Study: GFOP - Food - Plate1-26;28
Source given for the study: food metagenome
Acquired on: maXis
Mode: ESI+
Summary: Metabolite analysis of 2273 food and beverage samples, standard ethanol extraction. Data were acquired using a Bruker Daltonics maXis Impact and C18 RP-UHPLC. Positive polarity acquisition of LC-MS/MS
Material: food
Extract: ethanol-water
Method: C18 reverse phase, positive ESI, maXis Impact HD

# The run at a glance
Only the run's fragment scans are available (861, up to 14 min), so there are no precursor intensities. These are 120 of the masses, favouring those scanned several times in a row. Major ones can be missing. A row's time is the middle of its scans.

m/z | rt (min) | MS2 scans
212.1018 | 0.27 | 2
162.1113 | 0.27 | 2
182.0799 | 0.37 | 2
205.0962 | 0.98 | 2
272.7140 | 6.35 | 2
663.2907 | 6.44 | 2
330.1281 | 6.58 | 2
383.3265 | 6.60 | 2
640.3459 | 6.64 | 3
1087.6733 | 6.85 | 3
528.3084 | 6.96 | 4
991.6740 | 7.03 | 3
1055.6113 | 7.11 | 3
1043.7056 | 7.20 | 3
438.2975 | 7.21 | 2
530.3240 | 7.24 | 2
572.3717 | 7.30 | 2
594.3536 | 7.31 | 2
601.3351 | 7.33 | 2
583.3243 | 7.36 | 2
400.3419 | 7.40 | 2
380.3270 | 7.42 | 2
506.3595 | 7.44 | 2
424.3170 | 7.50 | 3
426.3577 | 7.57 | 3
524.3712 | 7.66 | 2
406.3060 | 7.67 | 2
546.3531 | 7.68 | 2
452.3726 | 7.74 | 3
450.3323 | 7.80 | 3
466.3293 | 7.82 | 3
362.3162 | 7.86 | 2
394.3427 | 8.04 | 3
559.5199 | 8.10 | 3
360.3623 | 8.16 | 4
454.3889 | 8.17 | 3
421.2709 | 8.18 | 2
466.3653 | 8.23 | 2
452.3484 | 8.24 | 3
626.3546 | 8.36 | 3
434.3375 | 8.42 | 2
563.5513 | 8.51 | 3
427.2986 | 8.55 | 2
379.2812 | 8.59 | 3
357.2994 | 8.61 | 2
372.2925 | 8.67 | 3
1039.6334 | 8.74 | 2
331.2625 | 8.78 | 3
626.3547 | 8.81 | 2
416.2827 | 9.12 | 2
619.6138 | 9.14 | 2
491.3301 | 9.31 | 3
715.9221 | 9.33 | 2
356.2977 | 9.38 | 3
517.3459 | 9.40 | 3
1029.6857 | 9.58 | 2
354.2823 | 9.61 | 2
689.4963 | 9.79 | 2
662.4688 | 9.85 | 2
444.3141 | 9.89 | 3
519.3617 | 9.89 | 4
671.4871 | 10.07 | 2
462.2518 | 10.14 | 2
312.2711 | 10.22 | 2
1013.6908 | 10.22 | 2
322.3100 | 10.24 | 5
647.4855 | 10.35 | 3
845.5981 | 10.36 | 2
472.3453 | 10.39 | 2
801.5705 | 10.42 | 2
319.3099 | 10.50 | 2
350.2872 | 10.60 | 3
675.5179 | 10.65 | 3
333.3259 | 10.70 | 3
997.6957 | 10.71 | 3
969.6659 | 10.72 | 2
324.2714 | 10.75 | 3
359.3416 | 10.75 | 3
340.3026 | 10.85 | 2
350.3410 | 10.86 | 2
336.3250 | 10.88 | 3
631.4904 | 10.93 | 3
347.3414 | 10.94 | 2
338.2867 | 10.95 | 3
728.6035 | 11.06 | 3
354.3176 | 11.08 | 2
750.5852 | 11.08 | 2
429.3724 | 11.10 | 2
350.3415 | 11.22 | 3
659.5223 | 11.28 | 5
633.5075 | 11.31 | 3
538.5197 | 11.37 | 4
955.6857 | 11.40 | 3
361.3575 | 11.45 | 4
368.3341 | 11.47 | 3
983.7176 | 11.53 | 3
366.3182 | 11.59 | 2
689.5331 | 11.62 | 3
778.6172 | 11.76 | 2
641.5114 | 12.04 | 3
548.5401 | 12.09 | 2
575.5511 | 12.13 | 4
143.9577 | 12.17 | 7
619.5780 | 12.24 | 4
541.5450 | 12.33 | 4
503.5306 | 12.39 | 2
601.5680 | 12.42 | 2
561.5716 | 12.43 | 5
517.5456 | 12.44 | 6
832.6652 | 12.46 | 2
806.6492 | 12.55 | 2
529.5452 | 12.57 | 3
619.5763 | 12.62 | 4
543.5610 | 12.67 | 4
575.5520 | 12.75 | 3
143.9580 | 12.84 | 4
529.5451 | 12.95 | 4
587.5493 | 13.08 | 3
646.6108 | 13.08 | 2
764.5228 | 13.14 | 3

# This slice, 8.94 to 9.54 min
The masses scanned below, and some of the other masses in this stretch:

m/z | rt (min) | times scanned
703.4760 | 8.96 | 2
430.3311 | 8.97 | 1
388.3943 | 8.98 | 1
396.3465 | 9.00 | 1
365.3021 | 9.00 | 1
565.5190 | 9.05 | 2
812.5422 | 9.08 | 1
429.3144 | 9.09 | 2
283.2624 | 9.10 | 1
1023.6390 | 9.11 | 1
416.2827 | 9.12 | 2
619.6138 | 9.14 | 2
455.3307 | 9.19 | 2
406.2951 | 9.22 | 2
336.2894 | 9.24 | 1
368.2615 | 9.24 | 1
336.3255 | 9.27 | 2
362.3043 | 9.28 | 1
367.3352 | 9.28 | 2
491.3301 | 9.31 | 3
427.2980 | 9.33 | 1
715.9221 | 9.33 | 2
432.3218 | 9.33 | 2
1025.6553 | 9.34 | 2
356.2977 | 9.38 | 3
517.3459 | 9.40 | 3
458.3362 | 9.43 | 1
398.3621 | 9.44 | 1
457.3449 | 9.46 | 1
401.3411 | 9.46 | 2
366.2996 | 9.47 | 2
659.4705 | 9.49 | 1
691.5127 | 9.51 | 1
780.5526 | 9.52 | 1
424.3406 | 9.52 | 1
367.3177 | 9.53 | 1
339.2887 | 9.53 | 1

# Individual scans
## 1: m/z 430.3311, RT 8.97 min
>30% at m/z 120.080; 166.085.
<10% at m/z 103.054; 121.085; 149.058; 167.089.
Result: C27H44NO3+; most likely C27H43NO3 as [M+H]+. No structure assigned. (p = 1.00). Likely class: Carboxylic acids and derivatives.
Peak assignments: 166.085 C9H12NO2+ | 149.058 C9H9O2+ | 120.080 C8H10N+ | 103.054 C8H7+

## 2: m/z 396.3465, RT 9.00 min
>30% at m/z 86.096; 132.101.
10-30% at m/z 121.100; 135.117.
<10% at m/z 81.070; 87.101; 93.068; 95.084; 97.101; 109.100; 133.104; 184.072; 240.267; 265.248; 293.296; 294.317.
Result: Tentatively the lipid FA 18:1 amide of leucine (C24H45NO3, [M+H]+). (p = 0.65).
Peak assignments: 240.267 C16H34N+ (C8H12O3 lost) | 135.117 C10H15+ | 132.101 C6H14NO2+ | 121.100 C9H13+ | 109.100 C8H13+ | 97.101 C7H13+ | 95.084 C7H11+ | 93.068 C7H9+ | 86.096 C5H12N+ | 81.070 C6H9+

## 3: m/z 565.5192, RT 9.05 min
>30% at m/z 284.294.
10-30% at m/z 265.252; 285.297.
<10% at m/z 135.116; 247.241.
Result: Ion formula C36H69O4+; adduct and structure open. Much of the strong signal is not assigned to this ion.

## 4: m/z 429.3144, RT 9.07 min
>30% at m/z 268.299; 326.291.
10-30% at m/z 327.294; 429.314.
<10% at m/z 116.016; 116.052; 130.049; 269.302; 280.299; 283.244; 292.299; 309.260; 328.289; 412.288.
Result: C23H45N2O3S+; most likely C23H44N2O3S as [M+H]+. No structure assigned. (p = 0.76). Likely class: Carboxylic acids and derivatives.
Chance of each structure for C23H44N2O3S [M+H]+: 0.10 CCCCCCCCCCCCCCCCCC1NC(C(=O)NCC(=O)O)CS1 (in silico) | 0.07 CCCCCCCCC=CCCCCCCCCNC(CS)C(=O)NCC(=O)O (in silico) | 0.83 none of these
Peak assignments: 429.314 C23H45N2O3S+ precursor | 412.288 C23H42NO3S+ (NH3 lost) | 309.260 C20H37S+ (C3H8N2O3 lost) | 292.299 C20H38N+ (C3H7NO3S lost) | 283.244 C18H35S+ (C5H10N2O3 lost) | 280.299 C19H38N+ (C4H7NO3S lost) | 268.299 C18H38N+ (C5H7NO3S lost) | 130.049 C5H8NO3+ | 116.052 C5H10NS+ | 116.016 C4H6NOS+

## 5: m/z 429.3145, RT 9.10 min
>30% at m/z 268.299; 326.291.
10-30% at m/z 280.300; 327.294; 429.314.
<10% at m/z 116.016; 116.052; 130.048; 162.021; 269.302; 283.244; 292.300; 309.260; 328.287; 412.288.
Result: C23H45N2O3S+; most likely C23H44N2O3S as [M+H]+. No structure assigned. (p = 0.76). Likely class: Carboxylic acids and derivatives.
Chance of each structure for C23H44N2O3S [M+H]+: 0.10 CCCCCCCCCCCCCCCCCC1NC(C(=O)NCC(=O)O)CS1 (in silico) | 0.07 CCCCCCCCC=CCCCCCCCCNC(CS)C(=O)NCC(=O)O (in silico) | 0.83 none of these
Peak assignments: 429.314 C23H45N2O3S+ precursor | 412.288 C23H42NO3S+ (NH3 lost) | 309.260 C20H37S+ (C3H8N2O3 lost) | 292.300 C20H38N+ (C3H7NO3S lost) | 283.244 C18H35S+ (C5H10N2O3 lost) | 280.300 C19H38N+ (C4H7NO3S lost) | 268.299 C18H38N+ (C5H7NO3S lost) | 162.021 C5H8NO3S+ | 130.048 C5H8NO3+ | 116.052 C5H10NS+ | 116.016 C4H6NOS+

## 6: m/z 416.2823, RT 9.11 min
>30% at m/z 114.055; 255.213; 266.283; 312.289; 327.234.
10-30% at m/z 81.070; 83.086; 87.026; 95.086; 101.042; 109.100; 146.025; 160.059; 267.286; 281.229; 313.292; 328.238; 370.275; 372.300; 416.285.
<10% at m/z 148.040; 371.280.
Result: Ion C22H42NO4S+; neutral C22H41NO4S, RDBE 3; structure open.
Peak assignments: 416.285 C22H42NO4S+ precursor | 370.275 C21H40NO2S+ (CH2O2 lost) | 327.234 C19H35O2S+ (C3H7NO2 lost) | 312.289 C19H38NO2+ (C3H4O2S lost) | 281.229 C18H33S+ (C4H9NO4 lost) | 266.283 C18H36N+ (C4H6O4S lost) | 255.213 C16H31S+ (C6H11NO4 lost) | 160.059 C6H10NO4+ | 146.025 C5H8NO2S+ | 114.055 C5H8NO2+ | 109.100 C8H13+ | 101.042 C5H9S+ | 95.086 C7H11+ | 87.026 C4H7S+ | 83.086 C6H11+ | 81.070 C6H9+

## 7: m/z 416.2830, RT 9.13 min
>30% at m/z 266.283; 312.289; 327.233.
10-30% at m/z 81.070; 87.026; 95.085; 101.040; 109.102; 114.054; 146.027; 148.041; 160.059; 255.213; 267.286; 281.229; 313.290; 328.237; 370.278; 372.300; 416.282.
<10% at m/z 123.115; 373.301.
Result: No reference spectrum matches. Ranked ion formulas (unconfirmed): C22H42NO4S+ 0.89. If right, neutral C22H41NO4S, [M+H]+. If C22H42NO4S+: fragments: 327.233 C19H35O2S+, 312.289 C19H38NO2+, 281.229 C18H33S+, 266.283 C18H36N+, 255.213 C16H31S+, 160.059 C6H10NO4+, 148.041 C5H10NO2S+, 146.027 C5H8NO2S+, 123.115 C9H15+, 114.054 C5H8NO2+, 109.102 C8H13+, 95.085 C7H11+, 87.026 C4H7S+, 81.070 C6H9+.

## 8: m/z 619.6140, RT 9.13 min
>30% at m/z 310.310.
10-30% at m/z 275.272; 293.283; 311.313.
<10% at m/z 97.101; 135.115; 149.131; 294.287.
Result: Ion formula C40H79N2O2+; adduct and structure open. (p = 0.95).
Peak assignments: 310.310 C20H40NO+ | 293.283 C20H37O+ | 275.272 C20H35+ | 149.131 C11H17+ | 135.115 C10H15+ | 97.101 C7H13+

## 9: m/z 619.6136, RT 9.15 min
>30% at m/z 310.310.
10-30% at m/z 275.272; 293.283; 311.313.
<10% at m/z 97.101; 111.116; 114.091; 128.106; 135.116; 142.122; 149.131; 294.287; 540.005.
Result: Ion formula C40H79N2O2+; adduct and structure open. (p = 0.95).
Peak assignments: 310.310 C20H40NO+ | 293.283 C20H37O+ | 275.272 C20H35+ | 149.131 C11H17+ | 142.122 C8H16NO+ | 135.116 C10H15+ | 128.106 C7H14NO+ | 114.091 C6H12NO+ | 111.116 C8H15+ | 97.101 C7H13+

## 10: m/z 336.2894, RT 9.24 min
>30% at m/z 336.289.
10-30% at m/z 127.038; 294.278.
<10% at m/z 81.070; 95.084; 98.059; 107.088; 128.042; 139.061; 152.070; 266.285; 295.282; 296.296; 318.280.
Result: Ion formula C21H38NO2+; adduct and structure open. (p = 0.95).
Chance of each structure: 0.10 N-acetyl-N-hexadecan-8-ylprop-2-ynamide, C#CC(=O)N(C(C)=O)C(CCCCCCC)CCCCCCCC as [M+H]+ | 0.09 3alpha-hydroxy-5alpha-pregnan-20-one, CC(=O)C1CCC2C3CCC4CC(O)CCC4(C)C3CCC12C as [M+NH4]+ | 0.04 Methasterone, CC1CC2(C)C(CCC3C2CCC2(C)C3CCC2(C)O)CC1=O as [M+NH4]+ | 0.77 none of these
Peak assignments: 336.289 C21H38NO2+ precursor | 294.278 C19H36NO+ (C2H2O lost) | 152.070 C8H10NO2+ (C13H28 lost) | 139.061 C7H9NO2+• | 98.059 C5H8NO+ | 81.070 C6H9+

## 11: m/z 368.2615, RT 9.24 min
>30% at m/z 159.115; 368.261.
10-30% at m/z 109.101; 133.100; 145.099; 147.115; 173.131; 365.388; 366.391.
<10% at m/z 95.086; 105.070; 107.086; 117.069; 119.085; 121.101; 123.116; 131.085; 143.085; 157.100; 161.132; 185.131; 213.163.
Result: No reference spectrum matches. Formula: undetermined. Low-mass fragments fit 161.132 C12H17+, 159.115 C12H15+, 157.100 C12H13+, 143.085 C11H11+, 133.100 C10H13+, 131.085 C10H11+, 123.116 C9H15+, 121.101 C9H13+, 119.085 C9H11+, 117.069 C9H9+, 109.101 C8H13+, 107.086 C8H11+.

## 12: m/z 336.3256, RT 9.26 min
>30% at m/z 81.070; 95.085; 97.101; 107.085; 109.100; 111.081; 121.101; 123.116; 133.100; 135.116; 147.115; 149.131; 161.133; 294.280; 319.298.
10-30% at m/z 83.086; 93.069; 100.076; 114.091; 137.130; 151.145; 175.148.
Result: C22H42NO+; most likely C22H41NO as [M+H]+. No structure assigned. (p = 0.93).
Peak assignments: 319.298 C22H39O+ (NH3 lost) | 175.148 C13H19+ | 149.131 C11H17+ (C11H25NO lost) | 147.115 C11H15+ | 135.116 C10H15+ | 133.100 C10H13+ | 123.116 C9H15+ | 121.101 C9H13+ | 114.091 C6H12NO+ | 109.100 C8H13+ | 107.085 C8H11+ | 100.076 C5H10NO+ | 97.101 C7H13+ | 95.085 C7H11+ | 93.069 C7H9+ | 83.086 C6H11+ | 81.070 C6H9+

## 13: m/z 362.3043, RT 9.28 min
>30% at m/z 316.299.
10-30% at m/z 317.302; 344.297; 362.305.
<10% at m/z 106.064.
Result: Ion formula C23H40NO2+; adduct and structure open. (p = 0.98).
Peak assignments: 362.305 C23H40NO2+ precursor | 316.299 C22H38N+ (CH2O2 lost) | 106.064 C7H8N+

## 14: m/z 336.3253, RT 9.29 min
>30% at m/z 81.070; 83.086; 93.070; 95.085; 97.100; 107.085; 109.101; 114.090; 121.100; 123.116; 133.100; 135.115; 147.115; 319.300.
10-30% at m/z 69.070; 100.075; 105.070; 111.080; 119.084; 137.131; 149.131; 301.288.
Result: C22H42NO+; most likely C22H41NO as [M+H]+. No structure assigned. (p = 0.95).
Peak assignments: 301.288 C22H37+ (H2O + NH3 lost) | 149.131 C11H17+ (C11H25NO lost) | 147.115 C11H15+ | 137.131 C10H17+ (C12H25NO lost) | 135.115 C10H15+ | 133.100 C10H13+ | 123.116 C9H15+ | 121.100 C9H13+ | 119.084 C9H11+ | 114.090 C6H12NO+ | 111.080 C7H11O+ | 109.101 C8H13+ | 107.085 C8H11+ | 105.070 C8H9+ | 100.075 C5H10NO+ | 97.100 C7H13+ | 95.085 C7H11+ | 93.070 C7H9+ | 83.086 C6H11+ | 81.070 C6H9+ | 69.070 C5H9+

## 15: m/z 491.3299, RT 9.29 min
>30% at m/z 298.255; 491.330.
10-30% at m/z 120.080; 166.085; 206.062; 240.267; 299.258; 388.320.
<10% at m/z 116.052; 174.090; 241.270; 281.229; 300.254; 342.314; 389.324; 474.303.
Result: C28H47N2O3S+; most likely C28H46N2O3S as [M+H]+. No structure assigned. (p = 0.99). Likely class: Carboxylic acids and derivatives.
Chance of each structure for C28H46N2O3S [M+H]+: 0.19 CCCCCCCCCCCCCCCC1NC(C(=O)NC(Cc2ccccc2)C(=O)O)CS1 (in silico) | 0.81 none of these
Peak assignments: 491.330 C28H47N2O3S+ precursor | 342.314 C24H40N+ (C4H7NO3S lost) | 298.255 C18H36NS+ (C10H11NO3 lost) | 281.229 C18H33S+ | 240.267 C16H34N+ | 206.062 C11H12NOS+ | 174.090 C11H12NO+ | 166.085 C9H12NO2+ | 120.080 C8H10N+ | 116.052 C5H10NS+

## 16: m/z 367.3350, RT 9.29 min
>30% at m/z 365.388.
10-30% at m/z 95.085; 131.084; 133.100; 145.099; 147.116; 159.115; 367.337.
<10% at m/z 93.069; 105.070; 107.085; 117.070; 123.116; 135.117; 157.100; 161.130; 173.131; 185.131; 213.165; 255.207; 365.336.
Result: Ion formula probably C27H43+.

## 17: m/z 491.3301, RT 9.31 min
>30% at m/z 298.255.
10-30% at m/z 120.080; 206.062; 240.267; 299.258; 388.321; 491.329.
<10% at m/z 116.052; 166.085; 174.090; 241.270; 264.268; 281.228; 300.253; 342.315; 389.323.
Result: C28H47N2O3S+; most likely C28H46N2O3S as [M+H]+. No structure assigned. (p = 0.99).
Chance of each structure for C28H46N2O3S [M+H]+: 0.19 CCCCCCCCCCCCCCCC1NC(C(=O)NC(Cc2ccccc2)C(=O)O)CS1 (in silico) | 0.81 none of these
Peak assignments: 491.329 C28H47N2O3S+ precursor | 298.255 C18H36NS+ (C10H11NO3 lost) | 281.228 C18H33S+ | 240.267 C16H34N+ | 206.062 C11H12NOS+ | 174.090 C11H12NO+ | 166.085 C9H12NO2+ | 120.080 C8H10N+ | 116.052 C5H10NS+

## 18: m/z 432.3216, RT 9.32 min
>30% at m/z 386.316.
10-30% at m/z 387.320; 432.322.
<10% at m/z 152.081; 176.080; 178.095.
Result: Ion formula probably C25H42N3O3+. (p = 0.86). Likely class: Carboxylic acids and derivatives.
Peak assignments: 432.322 C25H42N3O3+ precursor | 386.316 C24H40N3O+ (CH2O2 lost) | 176.080 C9H10N3O+ | 152.081 C7H10N3O+

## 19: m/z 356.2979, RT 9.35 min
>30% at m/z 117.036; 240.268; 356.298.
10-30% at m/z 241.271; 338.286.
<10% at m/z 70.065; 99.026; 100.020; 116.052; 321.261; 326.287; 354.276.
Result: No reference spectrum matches. Ranked ion formulas (unconfirmed): C21H42NOS+ 0.90. If right, neutral C21H41NOS, [M+H]+. If C21H42NOS+: fragments: 338.286 C21H40NS+, 326.287 C20H40NS+, 240.268 C16H34N+, 117.036 C5H9OS+, 116.052 C5H10NS+, 99.026 C5H7S+, 70.065 C4H8N+. Precursor loses H2O to 338.286.

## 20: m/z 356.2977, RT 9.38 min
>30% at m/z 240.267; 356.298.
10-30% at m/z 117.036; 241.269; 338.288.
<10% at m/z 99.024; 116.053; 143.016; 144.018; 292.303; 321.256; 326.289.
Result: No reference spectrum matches. Ranked ion formulas (unconfirmed): C21H42NOS+ 0.86. If right, neutral C21H41NOS, [M+H]+. If C21H42NOS+: assigned ions: 240.267 C16H34N+, 117.036 C5H9OS+, 116.053 C5H10NS+.

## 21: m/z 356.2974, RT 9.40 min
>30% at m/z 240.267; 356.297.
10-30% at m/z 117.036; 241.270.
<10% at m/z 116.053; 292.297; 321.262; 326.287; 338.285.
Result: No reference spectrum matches. Ranked ion formulas (unconfirmed): C21H42NOS+ 0.90. If right, neutral C21H41NOS, [M+H]+. If C21H42NOS+: fragment formulas: 338.285 C21H40NS+, 326.287 C20H40NS+, 292.297 C20H38N+, 240.267 C16H34N+, 117.036 C5H9OS+, 116.053 C5H10NS+.

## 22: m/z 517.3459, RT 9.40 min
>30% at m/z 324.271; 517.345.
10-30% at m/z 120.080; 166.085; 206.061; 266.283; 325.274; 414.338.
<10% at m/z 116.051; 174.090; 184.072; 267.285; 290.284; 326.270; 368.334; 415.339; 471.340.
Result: C30H49N2O3S+; most likely C30H48N2O3S as [M+H]+. No structure assigned. (p = 0.95). Likely class: Carboxylic acids and derivatives.
Chance of each structure for C30H48N2O3S [M+H]+: 0.16 CCCCCC=CCC=CCCCCCCCCNC(CS)C(=O)NC(Cc1ccccc1)C(=O)O (in silico) | 0.05 O=C(O)C(Cc1ccccc1)NC(=O)C1CSC2(CCCCCCCCCCCCCCCCC2)N1 (in silico) | 0.79 none of these
Peak assignments: 517.345 C30H49N2O3S+ precursor | 471.340 C29H47N2OS+ (CH2O2 lost) | 324.271 C20H38NS+ (C10H11NO3 lost) | 290.284 C20H36N+ | 266.283 C18H36N+ | 174.090 C11H12NO+ | 166.085 C9H12NO2+ | 120.080 C8H10N+ | 116.051 C5H10NS+

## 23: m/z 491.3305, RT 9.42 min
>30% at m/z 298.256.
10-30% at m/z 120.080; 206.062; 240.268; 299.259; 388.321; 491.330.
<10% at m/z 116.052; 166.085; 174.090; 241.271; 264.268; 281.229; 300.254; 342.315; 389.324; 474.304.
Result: C28H47N2O3S+; most likely C28H46N2O3S as [M+H]+. No structure assigned. (p = 0.99). Likely class: Carboxylic acids and derivatives.
Chance of each structure for C28H46N2O3S [M+H]+: 0.19 CCCCCCCCCCCCCCCC1NC(C(=O)NC(Cc2ccccc2)C(=O)O)CS1 (in silico) | 0.81 none of these
Peak assignments: 491.330 C28H47N2O3S+ precursor | 298.256 C18H36NS+ (C10H11NO3 lost) | 281.229 C18H33S+ | 264.268 C18H34N+ | 240.268 C16H34N+ | 206.062 C11H12NOS+ | 174.090 C11H12NO+ | 166.085 C9H12NO2+ | 120.080 C8H10N+ | 116.052 C5H10NS+

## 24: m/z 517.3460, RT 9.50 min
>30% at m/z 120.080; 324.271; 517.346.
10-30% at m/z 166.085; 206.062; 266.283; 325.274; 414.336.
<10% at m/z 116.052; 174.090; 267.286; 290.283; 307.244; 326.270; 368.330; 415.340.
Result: C30H49N2O3S+; most likely C30H48N2O3S as [M+H]+. No structure assigned. (p = 0.95). Likely class: Carboxylic acids and derivatives.
Chance of each structure for C30H48N2O3S [M+H]+: 0.16 CCCCCC=CCC=CCCCCCCCCNC(CS)C(=O)NC(Cc1ccccc1)C(=O)O (in silico) | 0.05 O=C(O)C(Cc1ccccc1)NC(=O)C1CSC2(CCCCCCCCCCCCCCCCC2)N1 (in silico) | 0.79 none of these
Peak assignments: 517.346 C30H49N2O3S+ precursor | 368.330 C26H42N+ (C4H7NO3S lost) | 324.271 C20H38NS+ (C10H11NO3 lost) | 307.244 C20H35S+ | 290.283 C20H36N+ | 266.283 C18H36N+ | 206.062 C11H12NOS+ | 174.090 C11H12NO+ | 166.085 C9H12NO2+ | 120.080 C8H10N+ | 116.052 C5H10NS+

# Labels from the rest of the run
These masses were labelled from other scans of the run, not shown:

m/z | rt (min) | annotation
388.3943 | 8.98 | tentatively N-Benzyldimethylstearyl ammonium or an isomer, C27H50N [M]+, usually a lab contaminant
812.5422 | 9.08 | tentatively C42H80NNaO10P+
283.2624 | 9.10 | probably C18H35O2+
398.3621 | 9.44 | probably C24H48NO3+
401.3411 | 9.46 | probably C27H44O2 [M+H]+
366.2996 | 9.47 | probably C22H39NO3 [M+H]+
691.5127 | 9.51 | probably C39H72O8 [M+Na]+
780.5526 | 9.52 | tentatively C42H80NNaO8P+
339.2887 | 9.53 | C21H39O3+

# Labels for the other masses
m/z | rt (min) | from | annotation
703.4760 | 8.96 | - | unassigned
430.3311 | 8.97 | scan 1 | probably C27H43NO3 [M+H]+
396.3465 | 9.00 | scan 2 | tentatively FA 18:1 amide of leucine, C24H45NO3 [M+H]+
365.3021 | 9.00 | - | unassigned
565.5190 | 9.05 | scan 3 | probably C36H69O4+ (the spectrum may be mixed)
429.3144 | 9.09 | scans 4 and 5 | probably C23H44N2O3S [M+H]+
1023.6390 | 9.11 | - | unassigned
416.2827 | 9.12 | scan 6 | C22H42NO4S+
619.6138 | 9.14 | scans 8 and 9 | C40H79N2O2+
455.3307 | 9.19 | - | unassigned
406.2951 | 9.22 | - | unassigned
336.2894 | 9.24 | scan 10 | C21H38NO2+
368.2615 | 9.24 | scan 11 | unassigned
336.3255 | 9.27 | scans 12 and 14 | probably C22H41NO [M+H]+
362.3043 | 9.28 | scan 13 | C23H40NO2+
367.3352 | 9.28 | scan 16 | tentatively C27H43+
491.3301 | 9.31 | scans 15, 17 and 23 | probably C28H46N2O3S [M+H]+
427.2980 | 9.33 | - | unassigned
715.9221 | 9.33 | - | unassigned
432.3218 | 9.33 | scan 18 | tentatively C25H42N3O3+
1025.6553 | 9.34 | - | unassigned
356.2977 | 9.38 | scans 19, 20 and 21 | unassigned
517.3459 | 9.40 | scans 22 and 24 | probably C30H48N2O3S [M+H]+
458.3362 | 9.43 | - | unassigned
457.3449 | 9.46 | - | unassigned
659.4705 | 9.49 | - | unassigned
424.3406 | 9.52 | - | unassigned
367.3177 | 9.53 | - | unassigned